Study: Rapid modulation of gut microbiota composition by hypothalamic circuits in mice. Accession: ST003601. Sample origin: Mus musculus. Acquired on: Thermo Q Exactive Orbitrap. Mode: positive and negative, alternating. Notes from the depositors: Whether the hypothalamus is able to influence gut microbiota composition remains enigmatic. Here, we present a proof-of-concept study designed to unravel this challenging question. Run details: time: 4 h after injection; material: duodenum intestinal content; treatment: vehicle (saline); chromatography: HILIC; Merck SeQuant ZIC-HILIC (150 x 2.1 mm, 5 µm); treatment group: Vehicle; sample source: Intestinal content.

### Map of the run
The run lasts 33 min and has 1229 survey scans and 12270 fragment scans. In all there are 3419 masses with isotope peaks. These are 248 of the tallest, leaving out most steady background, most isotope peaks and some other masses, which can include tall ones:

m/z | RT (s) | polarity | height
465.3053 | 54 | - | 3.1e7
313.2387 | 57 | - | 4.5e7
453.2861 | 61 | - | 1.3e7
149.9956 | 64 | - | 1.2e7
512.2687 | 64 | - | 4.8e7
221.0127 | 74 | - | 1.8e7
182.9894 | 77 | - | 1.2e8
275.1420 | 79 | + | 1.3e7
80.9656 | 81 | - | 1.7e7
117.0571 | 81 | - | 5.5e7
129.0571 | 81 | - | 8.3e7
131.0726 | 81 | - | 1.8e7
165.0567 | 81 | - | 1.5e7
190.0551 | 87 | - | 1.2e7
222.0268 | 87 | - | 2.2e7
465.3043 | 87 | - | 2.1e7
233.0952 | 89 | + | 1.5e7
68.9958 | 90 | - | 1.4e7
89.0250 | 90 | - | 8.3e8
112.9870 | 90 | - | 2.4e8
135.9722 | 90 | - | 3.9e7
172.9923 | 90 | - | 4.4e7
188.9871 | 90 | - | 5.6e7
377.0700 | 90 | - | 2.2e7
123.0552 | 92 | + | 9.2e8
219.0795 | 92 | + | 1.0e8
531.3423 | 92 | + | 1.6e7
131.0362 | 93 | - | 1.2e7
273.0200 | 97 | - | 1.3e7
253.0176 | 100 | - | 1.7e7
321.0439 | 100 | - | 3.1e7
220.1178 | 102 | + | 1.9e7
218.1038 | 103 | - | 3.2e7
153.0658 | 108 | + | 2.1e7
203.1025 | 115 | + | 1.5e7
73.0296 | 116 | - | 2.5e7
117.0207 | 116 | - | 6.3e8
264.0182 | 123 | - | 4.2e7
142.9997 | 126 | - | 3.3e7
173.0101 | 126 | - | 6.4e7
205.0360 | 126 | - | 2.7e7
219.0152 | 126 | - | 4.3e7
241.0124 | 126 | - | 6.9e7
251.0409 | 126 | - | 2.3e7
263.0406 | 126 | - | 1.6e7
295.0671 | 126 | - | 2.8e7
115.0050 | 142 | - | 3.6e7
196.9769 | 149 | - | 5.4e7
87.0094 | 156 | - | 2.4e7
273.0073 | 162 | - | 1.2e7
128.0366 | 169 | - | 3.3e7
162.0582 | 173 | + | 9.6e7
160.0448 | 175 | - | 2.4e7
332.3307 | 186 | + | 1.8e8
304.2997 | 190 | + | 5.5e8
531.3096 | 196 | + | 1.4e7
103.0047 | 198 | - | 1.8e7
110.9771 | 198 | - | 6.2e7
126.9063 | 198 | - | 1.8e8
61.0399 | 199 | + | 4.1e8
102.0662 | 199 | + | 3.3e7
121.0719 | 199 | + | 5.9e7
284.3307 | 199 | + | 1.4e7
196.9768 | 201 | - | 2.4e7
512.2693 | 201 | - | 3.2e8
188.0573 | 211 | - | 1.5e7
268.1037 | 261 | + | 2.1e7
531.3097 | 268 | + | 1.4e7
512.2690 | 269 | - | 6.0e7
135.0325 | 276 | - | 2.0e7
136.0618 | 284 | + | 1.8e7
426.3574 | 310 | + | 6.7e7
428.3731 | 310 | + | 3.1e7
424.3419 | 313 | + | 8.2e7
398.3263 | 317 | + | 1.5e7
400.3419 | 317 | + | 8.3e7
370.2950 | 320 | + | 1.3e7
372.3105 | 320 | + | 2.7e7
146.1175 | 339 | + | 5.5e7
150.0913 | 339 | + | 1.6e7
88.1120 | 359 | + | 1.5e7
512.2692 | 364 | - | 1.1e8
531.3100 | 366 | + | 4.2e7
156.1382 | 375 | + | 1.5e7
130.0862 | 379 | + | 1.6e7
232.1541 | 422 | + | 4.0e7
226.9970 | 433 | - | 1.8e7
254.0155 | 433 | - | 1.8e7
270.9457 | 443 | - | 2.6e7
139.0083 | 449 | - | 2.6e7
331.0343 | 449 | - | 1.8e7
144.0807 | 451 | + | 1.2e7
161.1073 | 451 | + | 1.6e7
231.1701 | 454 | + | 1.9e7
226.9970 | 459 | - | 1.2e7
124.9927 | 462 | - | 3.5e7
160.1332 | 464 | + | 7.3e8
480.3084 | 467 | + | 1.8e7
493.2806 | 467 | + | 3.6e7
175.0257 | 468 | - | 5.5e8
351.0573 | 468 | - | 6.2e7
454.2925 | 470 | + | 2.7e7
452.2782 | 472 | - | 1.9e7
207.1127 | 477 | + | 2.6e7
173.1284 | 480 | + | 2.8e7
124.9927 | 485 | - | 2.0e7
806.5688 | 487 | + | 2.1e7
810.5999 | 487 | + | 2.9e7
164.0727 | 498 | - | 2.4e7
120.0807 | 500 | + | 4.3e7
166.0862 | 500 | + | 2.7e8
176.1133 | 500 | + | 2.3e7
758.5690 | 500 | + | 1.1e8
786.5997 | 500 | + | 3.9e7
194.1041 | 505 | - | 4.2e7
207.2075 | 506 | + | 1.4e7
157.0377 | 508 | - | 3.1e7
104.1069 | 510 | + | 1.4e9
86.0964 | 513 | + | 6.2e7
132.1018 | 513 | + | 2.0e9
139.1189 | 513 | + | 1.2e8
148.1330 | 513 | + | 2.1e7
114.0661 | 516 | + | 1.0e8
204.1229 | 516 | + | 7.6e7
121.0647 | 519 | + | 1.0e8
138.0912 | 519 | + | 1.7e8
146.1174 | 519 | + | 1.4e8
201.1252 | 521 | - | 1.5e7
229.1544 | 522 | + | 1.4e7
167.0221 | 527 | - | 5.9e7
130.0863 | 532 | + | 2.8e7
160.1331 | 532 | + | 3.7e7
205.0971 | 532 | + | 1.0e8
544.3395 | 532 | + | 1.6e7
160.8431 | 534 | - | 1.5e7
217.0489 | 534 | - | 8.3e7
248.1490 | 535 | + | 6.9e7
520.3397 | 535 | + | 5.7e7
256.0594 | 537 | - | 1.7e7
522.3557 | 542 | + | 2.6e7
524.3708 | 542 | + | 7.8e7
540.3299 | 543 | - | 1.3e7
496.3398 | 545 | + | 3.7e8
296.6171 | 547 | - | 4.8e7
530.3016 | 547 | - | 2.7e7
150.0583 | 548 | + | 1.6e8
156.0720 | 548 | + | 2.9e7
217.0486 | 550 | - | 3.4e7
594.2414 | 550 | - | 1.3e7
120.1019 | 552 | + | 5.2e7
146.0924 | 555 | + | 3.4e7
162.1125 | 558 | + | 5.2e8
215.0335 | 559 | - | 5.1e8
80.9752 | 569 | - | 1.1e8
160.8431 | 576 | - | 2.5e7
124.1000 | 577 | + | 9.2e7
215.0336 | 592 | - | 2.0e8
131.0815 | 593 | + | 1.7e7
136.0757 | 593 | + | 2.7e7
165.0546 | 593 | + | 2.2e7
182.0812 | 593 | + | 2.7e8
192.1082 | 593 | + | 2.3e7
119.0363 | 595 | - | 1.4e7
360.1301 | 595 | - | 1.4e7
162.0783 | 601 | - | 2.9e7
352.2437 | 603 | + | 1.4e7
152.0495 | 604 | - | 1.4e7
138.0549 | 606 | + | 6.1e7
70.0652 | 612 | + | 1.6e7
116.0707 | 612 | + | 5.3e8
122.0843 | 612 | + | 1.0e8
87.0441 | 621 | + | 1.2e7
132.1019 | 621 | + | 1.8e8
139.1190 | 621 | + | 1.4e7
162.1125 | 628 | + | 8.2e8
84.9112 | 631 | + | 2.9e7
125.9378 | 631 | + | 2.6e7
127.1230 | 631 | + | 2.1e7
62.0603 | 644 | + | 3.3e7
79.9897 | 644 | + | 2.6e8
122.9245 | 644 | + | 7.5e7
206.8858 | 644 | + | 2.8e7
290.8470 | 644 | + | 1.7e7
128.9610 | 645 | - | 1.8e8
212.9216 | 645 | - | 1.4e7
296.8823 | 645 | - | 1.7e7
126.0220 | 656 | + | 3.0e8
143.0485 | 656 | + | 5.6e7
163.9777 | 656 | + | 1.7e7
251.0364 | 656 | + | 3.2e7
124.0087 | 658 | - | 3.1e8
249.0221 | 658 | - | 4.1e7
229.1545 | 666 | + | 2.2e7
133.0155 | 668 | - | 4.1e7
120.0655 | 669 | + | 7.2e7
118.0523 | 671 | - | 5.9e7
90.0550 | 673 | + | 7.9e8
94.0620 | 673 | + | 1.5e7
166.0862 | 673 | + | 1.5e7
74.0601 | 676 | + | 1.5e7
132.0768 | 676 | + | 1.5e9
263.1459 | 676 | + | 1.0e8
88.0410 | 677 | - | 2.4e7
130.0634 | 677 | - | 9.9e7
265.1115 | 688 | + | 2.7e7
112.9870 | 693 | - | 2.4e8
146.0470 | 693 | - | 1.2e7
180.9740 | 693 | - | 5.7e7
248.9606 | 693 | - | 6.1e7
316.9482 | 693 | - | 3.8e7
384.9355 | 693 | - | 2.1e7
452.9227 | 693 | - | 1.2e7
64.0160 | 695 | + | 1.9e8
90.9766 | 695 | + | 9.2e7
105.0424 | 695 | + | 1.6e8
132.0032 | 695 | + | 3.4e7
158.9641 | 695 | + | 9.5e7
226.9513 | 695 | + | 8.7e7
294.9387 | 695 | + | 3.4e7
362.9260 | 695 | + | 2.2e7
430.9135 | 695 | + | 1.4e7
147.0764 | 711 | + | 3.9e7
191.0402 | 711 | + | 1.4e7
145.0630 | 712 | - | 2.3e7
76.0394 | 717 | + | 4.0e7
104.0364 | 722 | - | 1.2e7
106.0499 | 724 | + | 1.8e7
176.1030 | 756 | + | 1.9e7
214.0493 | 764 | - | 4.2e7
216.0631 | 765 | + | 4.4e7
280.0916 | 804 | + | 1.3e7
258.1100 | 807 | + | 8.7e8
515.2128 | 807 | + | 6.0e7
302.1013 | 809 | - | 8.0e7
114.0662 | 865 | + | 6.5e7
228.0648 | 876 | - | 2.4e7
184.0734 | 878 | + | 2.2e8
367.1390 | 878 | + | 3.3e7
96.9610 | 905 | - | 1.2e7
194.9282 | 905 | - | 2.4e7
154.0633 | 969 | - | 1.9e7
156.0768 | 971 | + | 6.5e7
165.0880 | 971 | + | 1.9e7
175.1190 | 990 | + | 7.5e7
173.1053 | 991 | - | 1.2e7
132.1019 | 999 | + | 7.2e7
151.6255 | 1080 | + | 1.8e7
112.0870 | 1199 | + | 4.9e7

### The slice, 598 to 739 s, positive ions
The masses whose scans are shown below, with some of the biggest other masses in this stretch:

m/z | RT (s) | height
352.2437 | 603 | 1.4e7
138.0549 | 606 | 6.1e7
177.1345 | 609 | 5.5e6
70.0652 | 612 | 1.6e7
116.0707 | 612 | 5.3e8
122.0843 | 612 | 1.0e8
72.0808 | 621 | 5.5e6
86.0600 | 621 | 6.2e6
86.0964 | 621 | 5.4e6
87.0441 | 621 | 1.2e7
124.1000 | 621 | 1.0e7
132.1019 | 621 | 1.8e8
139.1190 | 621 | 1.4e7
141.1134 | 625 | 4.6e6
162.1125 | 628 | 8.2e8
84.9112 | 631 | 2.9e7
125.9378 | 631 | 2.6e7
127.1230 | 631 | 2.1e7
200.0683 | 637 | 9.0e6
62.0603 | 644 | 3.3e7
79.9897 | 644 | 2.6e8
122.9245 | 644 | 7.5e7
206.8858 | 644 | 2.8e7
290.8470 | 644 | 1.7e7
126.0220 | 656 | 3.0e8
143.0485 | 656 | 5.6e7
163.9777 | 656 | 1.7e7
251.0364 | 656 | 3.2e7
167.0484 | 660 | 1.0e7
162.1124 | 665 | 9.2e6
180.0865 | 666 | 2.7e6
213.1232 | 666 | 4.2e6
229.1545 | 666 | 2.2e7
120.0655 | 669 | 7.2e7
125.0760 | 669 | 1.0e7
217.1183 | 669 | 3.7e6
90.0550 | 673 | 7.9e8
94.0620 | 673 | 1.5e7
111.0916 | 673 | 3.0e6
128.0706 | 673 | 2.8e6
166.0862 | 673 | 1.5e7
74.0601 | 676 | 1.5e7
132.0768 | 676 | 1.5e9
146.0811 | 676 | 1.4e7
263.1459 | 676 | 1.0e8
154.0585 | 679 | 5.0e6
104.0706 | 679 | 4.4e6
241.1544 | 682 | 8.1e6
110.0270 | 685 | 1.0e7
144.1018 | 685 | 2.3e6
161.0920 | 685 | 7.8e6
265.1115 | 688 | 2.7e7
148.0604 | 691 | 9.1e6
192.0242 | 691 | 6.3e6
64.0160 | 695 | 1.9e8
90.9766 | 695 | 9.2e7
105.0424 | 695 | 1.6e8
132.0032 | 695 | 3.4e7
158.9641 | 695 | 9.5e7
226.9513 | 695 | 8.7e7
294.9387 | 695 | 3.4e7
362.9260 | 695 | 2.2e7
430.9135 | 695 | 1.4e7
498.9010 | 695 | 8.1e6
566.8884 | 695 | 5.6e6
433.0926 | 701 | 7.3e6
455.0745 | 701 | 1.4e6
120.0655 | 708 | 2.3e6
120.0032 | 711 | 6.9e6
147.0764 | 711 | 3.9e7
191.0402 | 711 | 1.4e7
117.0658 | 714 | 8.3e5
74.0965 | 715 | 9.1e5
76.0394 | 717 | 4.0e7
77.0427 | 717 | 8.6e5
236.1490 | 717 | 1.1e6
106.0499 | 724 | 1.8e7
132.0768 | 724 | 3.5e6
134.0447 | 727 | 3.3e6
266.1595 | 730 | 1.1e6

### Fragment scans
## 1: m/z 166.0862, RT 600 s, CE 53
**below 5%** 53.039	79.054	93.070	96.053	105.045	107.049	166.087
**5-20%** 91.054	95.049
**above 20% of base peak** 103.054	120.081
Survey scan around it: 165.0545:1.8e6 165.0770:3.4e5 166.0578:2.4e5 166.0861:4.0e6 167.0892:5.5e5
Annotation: Phenylalanine, NC(Cc1ccccc1)C(=O)O; C9H11NO2, [M+H]+. No standard was run. Class: Carboxylic acids and derivatives.
Structure candidates for C9H11NO2 [M+H]+, most likely first:
- 0.96 Phenylalanine, NC(Cc1ccccc1)C(=O)O
- 0.04 something else
Fragment ions:
- m/z 91.054 C7H7+ benzyl/tropylium
- m/z 95.049 C6H7O+ loss of C3H5NO
- m/z 103.054 C8H7+ loss of CH5NO2
- m/z 120.081 C8H10N+ phenylalanine immonium
- m/z 166.087 C9H12NO2+ (precursor)

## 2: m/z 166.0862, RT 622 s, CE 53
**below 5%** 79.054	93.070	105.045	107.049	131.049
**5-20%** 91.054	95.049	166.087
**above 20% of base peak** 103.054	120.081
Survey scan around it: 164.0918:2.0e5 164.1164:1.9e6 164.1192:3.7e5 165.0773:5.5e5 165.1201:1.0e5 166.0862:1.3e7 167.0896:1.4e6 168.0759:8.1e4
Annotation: [M+H]+ of Phenylalanine (C9H11NO2); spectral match. c1ccc(CC(N)C(=O)O)cc1.
Fragment ions:
- m/z 79.054 C6H7+ loss of C3H5NO2
- m/z 91.054 C7H7+ benzyl/tropylium
- m/z 93.070 C7H9+ loss of C2H3NO2
- m/z 95.049 C6H7O+ loss of C3H5NO
- m/z 103.054 C8H7+ loss of CH5NO2
- m/z 107.049 C7H7O+ loss of C2H5NO
- m/z 120.081 C8H10N+ phenylalanine immonium
- m/z 166.087 C9H12NO2+ (precursor)

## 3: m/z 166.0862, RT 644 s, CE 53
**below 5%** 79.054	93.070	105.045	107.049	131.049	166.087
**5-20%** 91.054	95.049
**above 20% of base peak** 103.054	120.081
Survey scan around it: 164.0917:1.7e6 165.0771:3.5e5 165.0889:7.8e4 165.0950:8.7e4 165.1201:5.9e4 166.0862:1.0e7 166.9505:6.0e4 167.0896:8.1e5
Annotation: Neutral formula C9H11NO2 ([M+H]+); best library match Phenylalanine, SMILES NC(Cc1ccccc1)C(=O)O.
Fragment ions:
- m/z 79.054 C6H7+ loss of C3H5NO2
- m/z 91.054 C7H7+ benzyl/tropylium
- m/z 93.070 C7H9+ loss of C2H3NO2
- m/z 95.049 C6H7O+ loss of C3H5NO
- m/z 103.054 C8H7+ loss of CH5NO2
- m/z 107.049 C7H7O+ loss of C2H5NO
- m/z 120.081 C8H10N+ phenylalanine immonium
- m/z 166.087 C9H12NO2+ (precursor)

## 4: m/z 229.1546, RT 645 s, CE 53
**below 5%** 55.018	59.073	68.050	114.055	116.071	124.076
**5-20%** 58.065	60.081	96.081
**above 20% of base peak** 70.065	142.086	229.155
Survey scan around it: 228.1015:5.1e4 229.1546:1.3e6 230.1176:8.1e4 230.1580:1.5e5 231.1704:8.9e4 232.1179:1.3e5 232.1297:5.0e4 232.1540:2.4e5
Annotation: Composition C11H21N2O3+; not identified further.
Fragment ions:
- m/z 58.065 C3H8N+
- m/z 60.081 C3H10N+
- m/z 70.065 C4H8N+
- m/z 96.081 C6H10N+
- m/z 114.055 C5H8NO2+
- m/z 142.086 C7H12NO2+ loss of C4H9NO
- m/z 229.155 C11H21N2O3+ (precursor)

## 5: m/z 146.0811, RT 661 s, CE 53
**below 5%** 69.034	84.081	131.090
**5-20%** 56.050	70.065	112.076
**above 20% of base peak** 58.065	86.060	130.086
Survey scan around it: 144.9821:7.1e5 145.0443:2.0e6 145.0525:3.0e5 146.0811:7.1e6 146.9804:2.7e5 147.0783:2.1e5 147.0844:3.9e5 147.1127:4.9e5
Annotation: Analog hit: 1-Acetylpiperidine-4-carboxylic acid | CC(=O)N1CCC(C(=O)O)CC1 | [M+H]+ | delta -26.0157 | -C2H2. Ion C6H12NO3+, neutral C6H11NO3. The scaffold is a hypothesis.
Fragment ions:
- m/z 56.050 C3H6N+ loss of C3H6O3
- m/z 58.065 C3H8N+ loss of C3H4O3
- m/z 69.034 C4H5O+ loss of C2H7NO2
- m/z 84.081 C5H10N+ loss of CH2O3
- m/z 86.060 C4H8NO+ loss of C2H4O2

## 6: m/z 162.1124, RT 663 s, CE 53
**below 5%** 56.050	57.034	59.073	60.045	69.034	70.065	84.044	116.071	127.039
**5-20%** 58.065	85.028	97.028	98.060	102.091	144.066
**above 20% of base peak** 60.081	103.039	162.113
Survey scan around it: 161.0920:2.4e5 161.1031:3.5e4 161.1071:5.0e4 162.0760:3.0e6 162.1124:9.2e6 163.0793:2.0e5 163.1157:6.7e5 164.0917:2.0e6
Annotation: Composition C7H16NO3+; not identified further.
Fragment ions:
- m/z 56.050 C3H6N+
- m/z 57.034 C3H5O+
- m/z 58.065 C3H8N+
- m/z 60.045 C2H6NO+
- m/z 60.081 C3H10N+
- m/z 69.034 C4H5O+
- m/z 70.065 C4H8N+ loss of C3H8O3
- m/z 84.044 C4H6NO+
- m/z 85.028 C4H5O2+
- m/z 98.060 C5H8NO+
- m/z 102.091 C5H12NO+ loss of C2H4O2
- m/z 103.039 C4H7O3+ loss of C3H9N
- m/z 116.071 C5H10NO2+ loss of C2H6O
- m/z 162.113 C7H16NO3+ (precursor)

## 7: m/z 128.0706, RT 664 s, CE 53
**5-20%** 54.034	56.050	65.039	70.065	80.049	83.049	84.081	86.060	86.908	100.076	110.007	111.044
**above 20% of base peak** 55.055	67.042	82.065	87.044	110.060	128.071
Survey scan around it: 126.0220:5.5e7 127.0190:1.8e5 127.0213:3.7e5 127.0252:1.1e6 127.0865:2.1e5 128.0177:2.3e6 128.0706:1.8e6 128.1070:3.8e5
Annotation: Composition C6H10NO2+; not identified further.
Fragment ions:
- m/z 54.034 C3H4N+ loss of C3H6O2
- m/z 55.055 C4H7+ loss of C2H3NO2
- m/z 56.050 C3H6N+ loss of C3H4O2
- m/z 65.039 C5H5+ loss of CH5NO2
- m/z 70.065 C4H8N+ loss of C2H2O2
- m/z 80.049 C5H6N+ loss of CH4O2
- m/z 82.065 C5H8N+ loss of CH2O2
- m/z 83.049 C5H7O+ loss of CH3NO
- m/z 84.081 C5H10N+ loss of CO2
- m/z 86.060 C4H8NO+ loss of C2H2O
- m/z 87.044 C4H7O2+ loss of C2H3N
- m/z 100.076 C5H10NO+ loss of CO
- m/z 110.060 C6H8NO+ loss of H2O
- m/z 111.044 C6H7O2+ loss of NH3
- m/z 128.071 C6H10NO2+ (precursor)

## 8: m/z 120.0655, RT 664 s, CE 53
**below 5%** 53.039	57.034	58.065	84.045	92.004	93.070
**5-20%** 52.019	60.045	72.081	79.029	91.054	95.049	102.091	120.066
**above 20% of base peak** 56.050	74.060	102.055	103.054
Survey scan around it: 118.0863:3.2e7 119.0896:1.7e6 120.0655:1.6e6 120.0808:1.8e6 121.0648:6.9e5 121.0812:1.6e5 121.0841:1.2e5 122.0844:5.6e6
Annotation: C4H10NO3+; most likely C4H9NO3 as [M+H]+. No structure assigned.
Structure candidates for C4H9NO3 [M+H]+, most likely first:
- 0.15 threonine, CC(O)C(N)C(=O)O
- 0.85 something else
Fragment ions:
- m/z 52.019 C3H2N+
- m/z 56.050 C3H6N+ loss of CH2O2 + H2O
- m/z 57.034 C3H5O+ loss of CH5NO2
- m/z 58.065 C3H8N+ loss of CH2O3
- m/z 60.045 C2H6NO+ loss of C2H4O2
- m/z 74.060 C3H8NO+ loss of CH2O2
- m/z 84.045 C4H6NO+ loss of 2 H2O
- m/z 102.055 C4H8NO2+ loss of H2O
- m/z 120.066 C4H10NO3+ (precursor)

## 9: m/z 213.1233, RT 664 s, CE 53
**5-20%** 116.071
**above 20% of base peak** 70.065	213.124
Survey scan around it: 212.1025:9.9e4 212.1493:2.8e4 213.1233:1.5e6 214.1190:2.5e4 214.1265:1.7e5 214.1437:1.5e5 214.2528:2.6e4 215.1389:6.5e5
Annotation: C10H17N2O3+; most likely C10H16N2O3 as [M+H]+. No structure assigned. Class: Carboxylic acids and derivatives.
Structure candidates for C10H16N2O3 [M+H]+, most likely first:
- 0.58 Pro-Pro, O=C(O)C1CCCN1C(=O)C1CCCN1
- 0.42 something else
Fragment ions:
- m/z 70.065 C4H8N+
- m/z 116.071 C5H10NO2+ loss of C5H7NO
- m/z 213.124 C10H17N2O3+ (precursor)

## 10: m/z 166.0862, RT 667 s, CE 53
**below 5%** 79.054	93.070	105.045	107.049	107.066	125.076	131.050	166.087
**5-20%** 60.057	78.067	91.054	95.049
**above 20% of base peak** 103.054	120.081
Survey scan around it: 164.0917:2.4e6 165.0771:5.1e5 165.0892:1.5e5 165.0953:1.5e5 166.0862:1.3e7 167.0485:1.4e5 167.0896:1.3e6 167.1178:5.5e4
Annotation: Putatively Phenylalanine (C9H11NO2, [M+H]+): NC(Cc1ccccc1)C(=O)O. Compound class: Organic acids and derivatives / Carboxylic acids and derivatives.
Fragment ions:
- m/z 79.054 C6H7+ loss of C3H5NO2
- m/z 91.054 C7H7+ benzyl/tropylium
- m/z 93.070 C7H9+ loss of C2H3NO2
- m/z 95.049 C6H7O+ loss of C3H5NO
- m/z 103.054 C8H7+ loss of CH5NO2
- m/z 107.049 C7H7O+ loss of C2H5NO
- m/z 120.081 C8H10N+ phenylalanine immonium
- m/z 166.087 C9H12NO2+ (precursor)

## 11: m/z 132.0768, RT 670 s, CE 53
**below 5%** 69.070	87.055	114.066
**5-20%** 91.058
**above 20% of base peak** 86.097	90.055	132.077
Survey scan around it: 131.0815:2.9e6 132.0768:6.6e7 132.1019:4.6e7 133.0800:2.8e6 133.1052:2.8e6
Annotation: Tentative: Creatine (C4H9N3O2, [M+H]+), CN(CC(=O)O)C(=N)N, or a close isomer.
Fragment ions:
- m/z 87.055 C3H7N2O+ loss of CH3NO
- m/z 90.055 C3H8NO2+ loss of CH2N2
- m/z 114.066 C4H8N3O+ loss of H2O
- m/z 132.077 C4H10N3O2+ (precursor)

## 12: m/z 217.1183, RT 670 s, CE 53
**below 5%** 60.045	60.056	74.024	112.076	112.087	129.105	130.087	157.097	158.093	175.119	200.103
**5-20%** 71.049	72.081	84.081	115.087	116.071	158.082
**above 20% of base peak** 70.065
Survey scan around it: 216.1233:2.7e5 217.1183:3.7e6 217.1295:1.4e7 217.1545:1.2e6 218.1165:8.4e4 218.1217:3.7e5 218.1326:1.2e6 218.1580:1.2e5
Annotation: C9H17N2O4+; most likely C9H16N2O4 as [M+H]+. No structure assigned.
Structure candidates for C9H16N2O4 [M+H]+, most likely first:
- 0.27 2,5-Bis(acetylamino)pentanoic acid, CC(=O)NCCCC(NC(C)=O)C(=O)O
- 0.04 5-amino-2-(diacetylamino)pentanoic acid, CC(=O)N(C(C)=O)C(CCCN)C(=O)O
- 0.69 something else
Fragment ions:
- m/z 70.065 C4H8N+
- m/z 71.049 C4H7O+
- m/z 72.081 C4H10N+
- m/z 84.081 C5H10N+
- m/z 115.087 C5H11N2O+
- m/z 116.071 C5H10NO2+
- m/z 158.082 C7H12NO3+ loss of C2H5NO

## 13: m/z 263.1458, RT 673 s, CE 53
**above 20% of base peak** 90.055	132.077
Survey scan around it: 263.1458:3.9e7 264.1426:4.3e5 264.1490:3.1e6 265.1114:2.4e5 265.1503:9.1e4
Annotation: Appears at about the same time as scan 11, and together they fit one molecule, C4H9N3O2, as [M+H]+ there and [2M+H]+ here. So this ion is probably C8H19N6O4+.
Fragment ions:
- m/z 90.055 C3H8NO2+
- m/z 132.077 C4H10N3O2+

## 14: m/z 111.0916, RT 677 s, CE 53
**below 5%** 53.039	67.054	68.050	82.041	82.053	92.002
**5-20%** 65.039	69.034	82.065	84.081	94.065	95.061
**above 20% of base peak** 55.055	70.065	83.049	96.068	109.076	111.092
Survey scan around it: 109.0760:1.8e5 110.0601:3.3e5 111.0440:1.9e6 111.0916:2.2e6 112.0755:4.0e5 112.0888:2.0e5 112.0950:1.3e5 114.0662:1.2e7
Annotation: Composition C6H11N2+; not identified further.
Fragment ions:
- m/z 55.055 C4H7+ loss of C2H4N2
- m/z 65.039 C5H5+ loss of CH6N2
- m/z 70.065 C4H8N+ loss of C2H3N
- m/z 82.065 C5H8N+ loss of CH3N
- m/z 84.081 C5H10N+ loss of HCN
- m/z 94.065 C6H8N+ loss of NH3
- m/z 95.061 C5H7N2+ loss of CH4
- m/z 111.092 C6H11N2+ (precursor)

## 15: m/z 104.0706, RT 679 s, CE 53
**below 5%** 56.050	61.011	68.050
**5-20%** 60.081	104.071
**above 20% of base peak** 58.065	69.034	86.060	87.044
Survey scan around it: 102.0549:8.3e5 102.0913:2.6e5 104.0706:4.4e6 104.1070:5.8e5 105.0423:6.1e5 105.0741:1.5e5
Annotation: Putatively gamma-Aminobutyric acid (C4H9NO2, [M+H]+): NCCCC(=O)O The isomer 3-aminoisobutanoic acid (CC(CN)C(=O)O) fits about as well. Belongs to Organic acids and derivatives / Carboxylic acids and derivatives.
Fragment ions:
- m/z 60.081 C3H10N+ loss of CO2
- m/z 68.050 C4H6N+ loss of 2 H2O
- m/z 69.034 C4H5O+ loss of H2O + NH3
- m/z 86.060 C4H8NO+ loss of H2O
- m/z 87.044 C4H7O2+ loss of NH3
- m/z 104.071 C4H10NO2+ (precursor)

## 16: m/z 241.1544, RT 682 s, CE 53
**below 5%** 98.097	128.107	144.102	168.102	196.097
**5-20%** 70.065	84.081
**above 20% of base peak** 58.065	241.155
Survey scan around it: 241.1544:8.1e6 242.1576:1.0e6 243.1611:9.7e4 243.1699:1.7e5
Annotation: Composition C12H21N2O3+; not identified further.
Fragment ions:
- m/z 58.065 C3H8N+
- m/z 70.065 C4H8N+
- m/z 84.081 C5H10N+
- m/z 128.107 C7H14NO+
- m/z 196.097 C10H14NO3+ loss of C2H7N
- m/z 241.155 C12H21N2O3+ (precursor)

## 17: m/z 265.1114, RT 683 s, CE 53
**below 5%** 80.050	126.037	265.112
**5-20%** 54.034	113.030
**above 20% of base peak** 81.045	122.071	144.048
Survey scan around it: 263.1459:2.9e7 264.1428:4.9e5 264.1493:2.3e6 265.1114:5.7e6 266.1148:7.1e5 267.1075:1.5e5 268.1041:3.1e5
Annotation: Putatively Thiamine (C12H17N4OS, [M]+): c1(=N)[nH]c(C)ncc1C[n+]1csc(CCO)c1C. Belongs to Diazines.
Fragment ions:
- m/z 54.034 C3H4N+
- m/z 80.050 C5H6N+
- m/z 81.045 C4H5N2+
- m/z 122.071 C6H8N3+
- m/z 126.037 C6H8NS+
- m/z 144.048 C6H10NOS+
- m/z 265.112 C12H17N4OS+ (precursor)

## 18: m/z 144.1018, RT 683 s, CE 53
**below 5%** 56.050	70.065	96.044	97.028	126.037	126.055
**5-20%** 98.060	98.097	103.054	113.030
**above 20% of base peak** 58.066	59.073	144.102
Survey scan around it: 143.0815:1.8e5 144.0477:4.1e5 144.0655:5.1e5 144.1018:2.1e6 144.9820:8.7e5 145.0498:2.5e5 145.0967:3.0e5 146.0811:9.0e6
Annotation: Composition C7H14NO2+; not identified further.
Fragment ions:
- m/z 58.066 C3H8N+ loss of C4H6O2
- m/z 70.065 C4H8N+ loss of C3H6O2
- m/z 98.060 C5H8NO+ loss of C2H6O
- m/z 98.097 C6H12N+ loss of CH2O2
- m/z 144.102 C7H14NO2+ (precursor)

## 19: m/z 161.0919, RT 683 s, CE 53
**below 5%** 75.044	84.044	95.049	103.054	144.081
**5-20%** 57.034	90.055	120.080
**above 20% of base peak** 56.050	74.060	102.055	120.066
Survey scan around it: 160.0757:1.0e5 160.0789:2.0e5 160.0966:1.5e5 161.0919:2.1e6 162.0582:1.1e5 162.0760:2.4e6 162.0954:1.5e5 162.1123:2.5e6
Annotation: Composition C6H13N2O3+; not identified further. Class: Carboxylic acids and derivatives.
Fragment ions:
- m/z 56.050 C3H6N+
- m/z 57.034 C3H5O+
- m/z 74.060 C3H8NO+ loss of C3H5NO2
- m/z 90.055 C3H8NO2+ loss of C3H5NO
- m/z 102.055 C4H8NO2+ loss of C2H5NO
- m/z 120.066 C4H10NO3+ loss of C2H3N

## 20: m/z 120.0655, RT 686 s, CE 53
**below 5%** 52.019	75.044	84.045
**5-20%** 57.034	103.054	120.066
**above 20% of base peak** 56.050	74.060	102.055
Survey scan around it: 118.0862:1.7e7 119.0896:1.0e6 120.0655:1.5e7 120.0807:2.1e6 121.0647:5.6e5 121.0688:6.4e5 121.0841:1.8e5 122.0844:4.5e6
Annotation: Composition C4H10NO3+; not identified further. Class: Carboxylic acids and derivatives.
Fragment ions:
- m/z 56.050 C3H6N+ loss of CH2O2 + H2O
- m/z 57.034 C3H5O+ loss of CH5NO2
- m/z 74.060 C3H8NO+ loss of CH2O2
- m/z 102.055 C4H8NO2+ loss of H2O
- m/z 120.066 C4H10NO3+ (precursor)

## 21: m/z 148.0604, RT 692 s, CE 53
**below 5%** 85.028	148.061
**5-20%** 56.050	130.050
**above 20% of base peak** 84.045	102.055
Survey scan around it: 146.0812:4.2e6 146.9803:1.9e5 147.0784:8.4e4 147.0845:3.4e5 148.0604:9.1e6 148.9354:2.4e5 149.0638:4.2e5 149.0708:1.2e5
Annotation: glutamic acid, NC(CCC(=O)O)C(=O)O; C5H9NO4, [M+H]+. No standard was run. Class: Carboxylic acids and derivatives.
Structure candidates for C5H9NO4 [M+H]+, most likely first:
- 0.93 glutamic acid, NC(CCC(=O)O)C(=O)O
- 0.07 something else
Fragment ions:
- m/z 56.050 C3H6N+ loss of C2H4O4
- m/z 84.045 C4H6NO+ loss of CH2O2 + H2O
- m/z 102.055 C4H8NO2+ loss of CH2O2
- m/z 130.050 C5H8NO3+ loss of H2O
- m/z 148.061 C5H10NO4+ (precursor)

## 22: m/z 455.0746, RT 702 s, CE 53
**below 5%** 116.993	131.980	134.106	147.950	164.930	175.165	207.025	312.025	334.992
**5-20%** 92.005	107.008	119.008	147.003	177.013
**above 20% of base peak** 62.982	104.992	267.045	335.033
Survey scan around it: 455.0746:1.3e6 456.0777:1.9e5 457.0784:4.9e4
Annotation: Formula candidates: C14H25NaO11PS+ 0.23.

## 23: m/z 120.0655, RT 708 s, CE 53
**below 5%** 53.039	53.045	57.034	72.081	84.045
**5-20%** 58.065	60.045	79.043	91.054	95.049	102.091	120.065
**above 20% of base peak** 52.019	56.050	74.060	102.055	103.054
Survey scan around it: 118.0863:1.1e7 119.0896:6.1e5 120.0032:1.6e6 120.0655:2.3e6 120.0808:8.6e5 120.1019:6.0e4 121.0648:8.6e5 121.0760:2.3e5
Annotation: C4H10NO3+; most likely C4H9NO3 as [M+H]+. No structure assigned. Class: Carboxylic acids and derivatives.
Structure candidates for C4H9NO3 [M+H]+, most likely first:
- 0.15 threonine, CC(O)C(N)C(=O)O
- 0.85 something else
Fragment ions:
- m/z 52.019 C3H2N+
- m/z 56.050 C3H6N+ loss of CH2O2 + H2O
- m/z 57.034 C3H5O+ loss of CH5NO2
- m/z 58.065 C3H8N+ loss of CH2O3
- m/z 60.045 C2H6NO+ loss of C2H4O2
- m/z 74.060 C3H8NO+ loss of CH2O2
- m/z 84.045 C4H6NO+ loss of 2 H2O
- m/z 102.055 C4H8NO2+ loss of H2O
- m/z 120.065 C4H10NO3+ (precursor)

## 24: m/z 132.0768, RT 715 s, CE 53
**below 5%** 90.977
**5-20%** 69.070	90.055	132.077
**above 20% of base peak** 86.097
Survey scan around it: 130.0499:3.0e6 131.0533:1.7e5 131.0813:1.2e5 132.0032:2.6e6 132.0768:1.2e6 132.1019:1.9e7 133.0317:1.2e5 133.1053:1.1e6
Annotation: Composition C4H10N3O2+; not identified further. Some main peaks are unassigned, so the spectrum may be mixed. The spectrum may be mixed.

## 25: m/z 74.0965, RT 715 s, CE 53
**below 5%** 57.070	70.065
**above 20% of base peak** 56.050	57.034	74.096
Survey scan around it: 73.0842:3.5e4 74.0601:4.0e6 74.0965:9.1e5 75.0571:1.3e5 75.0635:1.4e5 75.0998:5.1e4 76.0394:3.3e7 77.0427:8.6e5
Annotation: Ion formula probably C4H12N+. The spectrum may be mixed.

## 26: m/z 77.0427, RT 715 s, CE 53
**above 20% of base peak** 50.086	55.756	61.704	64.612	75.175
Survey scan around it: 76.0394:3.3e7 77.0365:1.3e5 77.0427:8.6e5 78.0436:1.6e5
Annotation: Ion formula probably C2H6NO2+. The selected precursor is its M+1 isotope peak.

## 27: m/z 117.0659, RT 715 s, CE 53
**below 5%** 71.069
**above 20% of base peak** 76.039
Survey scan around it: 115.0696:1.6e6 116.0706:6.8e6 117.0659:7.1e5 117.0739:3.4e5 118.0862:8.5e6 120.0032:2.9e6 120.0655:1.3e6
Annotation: Composition C4H9N2O2+; not identified further. Class: Carboxylic acids and derivatives.
Fragment ions:
- m/z 76.039 C2H6NO2+ loss of C2H3N

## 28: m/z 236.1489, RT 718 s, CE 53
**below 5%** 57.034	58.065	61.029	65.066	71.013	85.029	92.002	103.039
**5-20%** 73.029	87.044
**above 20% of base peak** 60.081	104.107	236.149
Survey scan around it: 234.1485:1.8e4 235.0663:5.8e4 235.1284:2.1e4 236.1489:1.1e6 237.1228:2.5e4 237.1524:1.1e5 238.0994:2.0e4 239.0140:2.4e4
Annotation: Composition C10H22NO5+; not identified further.
Fragment ions:
- m/z 57.034 C3H5O+
- m/z 58.065 C3H8N+
- m/z 60.081 C3H10N+
- m/z 61.029 C2H5O2+
- m/z 73.029 C3H5O2+
- m/z 85.029 C4H5O2+
- m/z 87.044 C4H7O2+
- m/z 103.039 C4H7O3+
- m/z 104.107 C5H14NO+
- m/z 236.149 C10H22NO5+ (precursor)

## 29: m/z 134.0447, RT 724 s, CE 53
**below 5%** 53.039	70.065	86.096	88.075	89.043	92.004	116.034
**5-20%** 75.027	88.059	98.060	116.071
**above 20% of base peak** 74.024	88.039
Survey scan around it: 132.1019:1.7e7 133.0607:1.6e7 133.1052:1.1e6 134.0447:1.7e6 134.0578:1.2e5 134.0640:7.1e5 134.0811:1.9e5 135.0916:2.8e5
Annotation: Aspartic acid, NC(CC(=O)O)C(=O)O; C4H7NO4, [M+H]+. No standard was run. Class: Carboxylic acids and derivatives.
Structure candidates for C4H7NO4 [M+H]+, most likely first:
- 0.94 Aspartic acid, NC(CC(=O)O)C(=O)O
- 0.06 something else
Fragment ions:
- m/z 74.024 C2H4NO2+ loss of C2H4O2
- m/z 88.039 C3H6NO2+ loss of CH2O2

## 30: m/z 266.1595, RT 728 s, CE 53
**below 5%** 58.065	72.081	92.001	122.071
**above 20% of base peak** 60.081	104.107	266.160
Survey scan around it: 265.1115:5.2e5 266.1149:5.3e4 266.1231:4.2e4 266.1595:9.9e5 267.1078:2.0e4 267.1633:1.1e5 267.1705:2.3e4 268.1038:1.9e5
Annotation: C11H24NO6+; most likely C11H24NO6 as [M]+. No structure assigned.
Structure candidates for C11H24NO6 [M]+, most likely first:
- 0.49 C[N+](C)(C)CCOC1OC(CO)C(O)C(O)C1O
- 0.05 C[N+](C)(C)CCOC1(CO)OC(CO)C(O)C1O (in silico)
- 0.46 something else
Fragment ions:
- m/z 58.065 C3H8N+
- m/z 60.081 C3H10N+
- m/z 104.107 C5H14NO+
- m/z 266.160 C11H24NO6+ (precursor)

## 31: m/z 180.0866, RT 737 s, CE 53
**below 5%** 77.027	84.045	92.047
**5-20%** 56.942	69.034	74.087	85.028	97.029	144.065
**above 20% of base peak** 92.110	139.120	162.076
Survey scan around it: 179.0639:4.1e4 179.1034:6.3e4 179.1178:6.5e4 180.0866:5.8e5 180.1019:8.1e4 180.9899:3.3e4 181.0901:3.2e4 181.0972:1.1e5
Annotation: Composition C6H14NO5+; not identified further. Some main peaks are unassigned, so the spectrum may be mixed.

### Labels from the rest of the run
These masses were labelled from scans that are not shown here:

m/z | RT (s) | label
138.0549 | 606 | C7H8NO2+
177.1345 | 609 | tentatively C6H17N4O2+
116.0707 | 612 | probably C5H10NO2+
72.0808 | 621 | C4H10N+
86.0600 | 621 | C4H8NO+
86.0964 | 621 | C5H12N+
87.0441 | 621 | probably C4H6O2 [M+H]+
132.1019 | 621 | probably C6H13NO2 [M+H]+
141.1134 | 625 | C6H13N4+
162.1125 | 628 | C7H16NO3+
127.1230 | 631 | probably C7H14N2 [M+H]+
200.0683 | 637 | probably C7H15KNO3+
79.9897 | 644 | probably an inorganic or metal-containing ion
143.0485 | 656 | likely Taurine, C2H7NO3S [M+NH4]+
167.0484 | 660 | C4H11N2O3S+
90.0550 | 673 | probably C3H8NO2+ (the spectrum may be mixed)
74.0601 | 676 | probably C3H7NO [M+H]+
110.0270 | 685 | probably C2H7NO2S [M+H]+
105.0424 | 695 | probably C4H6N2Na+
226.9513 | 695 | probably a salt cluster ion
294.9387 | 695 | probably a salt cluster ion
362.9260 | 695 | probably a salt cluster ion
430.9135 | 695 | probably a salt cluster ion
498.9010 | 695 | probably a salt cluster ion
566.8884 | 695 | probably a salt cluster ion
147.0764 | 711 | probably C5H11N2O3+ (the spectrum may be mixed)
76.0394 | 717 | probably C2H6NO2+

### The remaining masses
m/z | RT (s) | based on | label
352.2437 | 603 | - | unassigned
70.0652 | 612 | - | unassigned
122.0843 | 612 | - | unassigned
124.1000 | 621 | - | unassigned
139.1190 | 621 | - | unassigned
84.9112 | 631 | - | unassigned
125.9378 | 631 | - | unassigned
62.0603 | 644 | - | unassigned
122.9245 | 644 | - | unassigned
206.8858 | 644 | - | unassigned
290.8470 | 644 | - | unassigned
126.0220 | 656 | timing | probably [M+H]+ of the molecule that gives 143.0485 (likely Taurine)
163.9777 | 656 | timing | probably [M+K]+ of the molecule that gives 143.0485 (likely Taurine)
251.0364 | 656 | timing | probably [2M+H]+ of the molecule that gives 143.0485 (likely Taurine)
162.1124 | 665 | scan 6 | C7H16NO3+
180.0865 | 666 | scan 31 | probably C6H14NO5+ (the spectrum may be mixed)
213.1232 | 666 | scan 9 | probably C10H16N2O3 [M+H]+
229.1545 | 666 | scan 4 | C11H21N2O3+
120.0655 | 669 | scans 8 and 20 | probably C4H9NO3 [M+H]+
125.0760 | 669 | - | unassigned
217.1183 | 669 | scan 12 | probably C9H16N2O4 [M+H]+
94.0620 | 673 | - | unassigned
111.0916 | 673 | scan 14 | C6H11N2+
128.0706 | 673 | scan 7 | C6H10NO2+
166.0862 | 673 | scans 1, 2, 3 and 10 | Phenylalanine, C9H11NO2 [M+H]+
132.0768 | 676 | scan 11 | tentatively Creatine or an isomer, C4H9N3O2 [M+H]+
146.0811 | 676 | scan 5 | probably C6H11NO3 [M+H]+
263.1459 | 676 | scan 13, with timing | probably [2M+H]+ of the molecule that gives 132.0768 (tentatively Creatine or an isomer)
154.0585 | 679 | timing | probably [M+Na]+ of the molecule that gives 132.0768 (tentatively Creatine or an isomer)
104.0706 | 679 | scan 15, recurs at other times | putatively gamma-Aminobutyric acid or an isomer, C4H9NO2 [M+H]+ (perhaps background, or a peak's tail)
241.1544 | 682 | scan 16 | C12H21N2O3+
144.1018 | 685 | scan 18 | C7H14NO2+
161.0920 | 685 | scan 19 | C6H13N2O3+
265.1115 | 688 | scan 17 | putatively Thiamine, C12H17N4OS [M]+
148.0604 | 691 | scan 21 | glutamic acid, C5H9NO4 [M+H]+
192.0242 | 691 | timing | probably [M+2Na-H]+ of the molecule that gives 148.0604 (glutamic acid)
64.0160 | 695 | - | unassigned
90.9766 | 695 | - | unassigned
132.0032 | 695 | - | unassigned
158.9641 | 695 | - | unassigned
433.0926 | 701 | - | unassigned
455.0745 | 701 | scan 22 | unassigned
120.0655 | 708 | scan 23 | probably C4H9NO3 [M+H]+
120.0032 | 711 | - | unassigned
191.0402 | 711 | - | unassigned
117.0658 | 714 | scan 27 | C4H9N2O2+
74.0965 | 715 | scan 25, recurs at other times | tentatively C4H12N+ (the spectrum may be mixed) (perhaps background, or a peak's tail)
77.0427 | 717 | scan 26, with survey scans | probably an isotope peak of 76.0394
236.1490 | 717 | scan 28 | C10H22NO5+
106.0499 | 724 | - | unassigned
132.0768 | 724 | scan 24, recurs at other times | probably C4H10N3O2+ (the spectrum may be mixed) (perhaps background, or a peak's tail)
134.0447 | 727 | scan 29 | Aspartic acid, C4H7NO4 [M+H]+
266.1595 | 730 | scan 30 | probably C11H24NO6 [M]+

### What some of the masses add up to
- At 656 s, 4 masses probably come from one molecule, likely Taurine (C2H7NO3S): 143.0485 [M+NH4]+, 126.0220 [M+H]+, 163.9777 [M+K]+ and 251.0364 [2M+H]+.
- At 676 s, 3 masses probably come from one molecule, tentatively Creatine or an isomer (C4H9N3O2): 132.0768 [M+H]+, 154.0585 [M+Na]+ and 263.1459 [2M+H]+.
- At 691 s, 2 masses probably come from one molecule, glutamic acid (C5H9NO4): 148.0604 [M+H]+ and 192.0242 [M+2Na-H]+.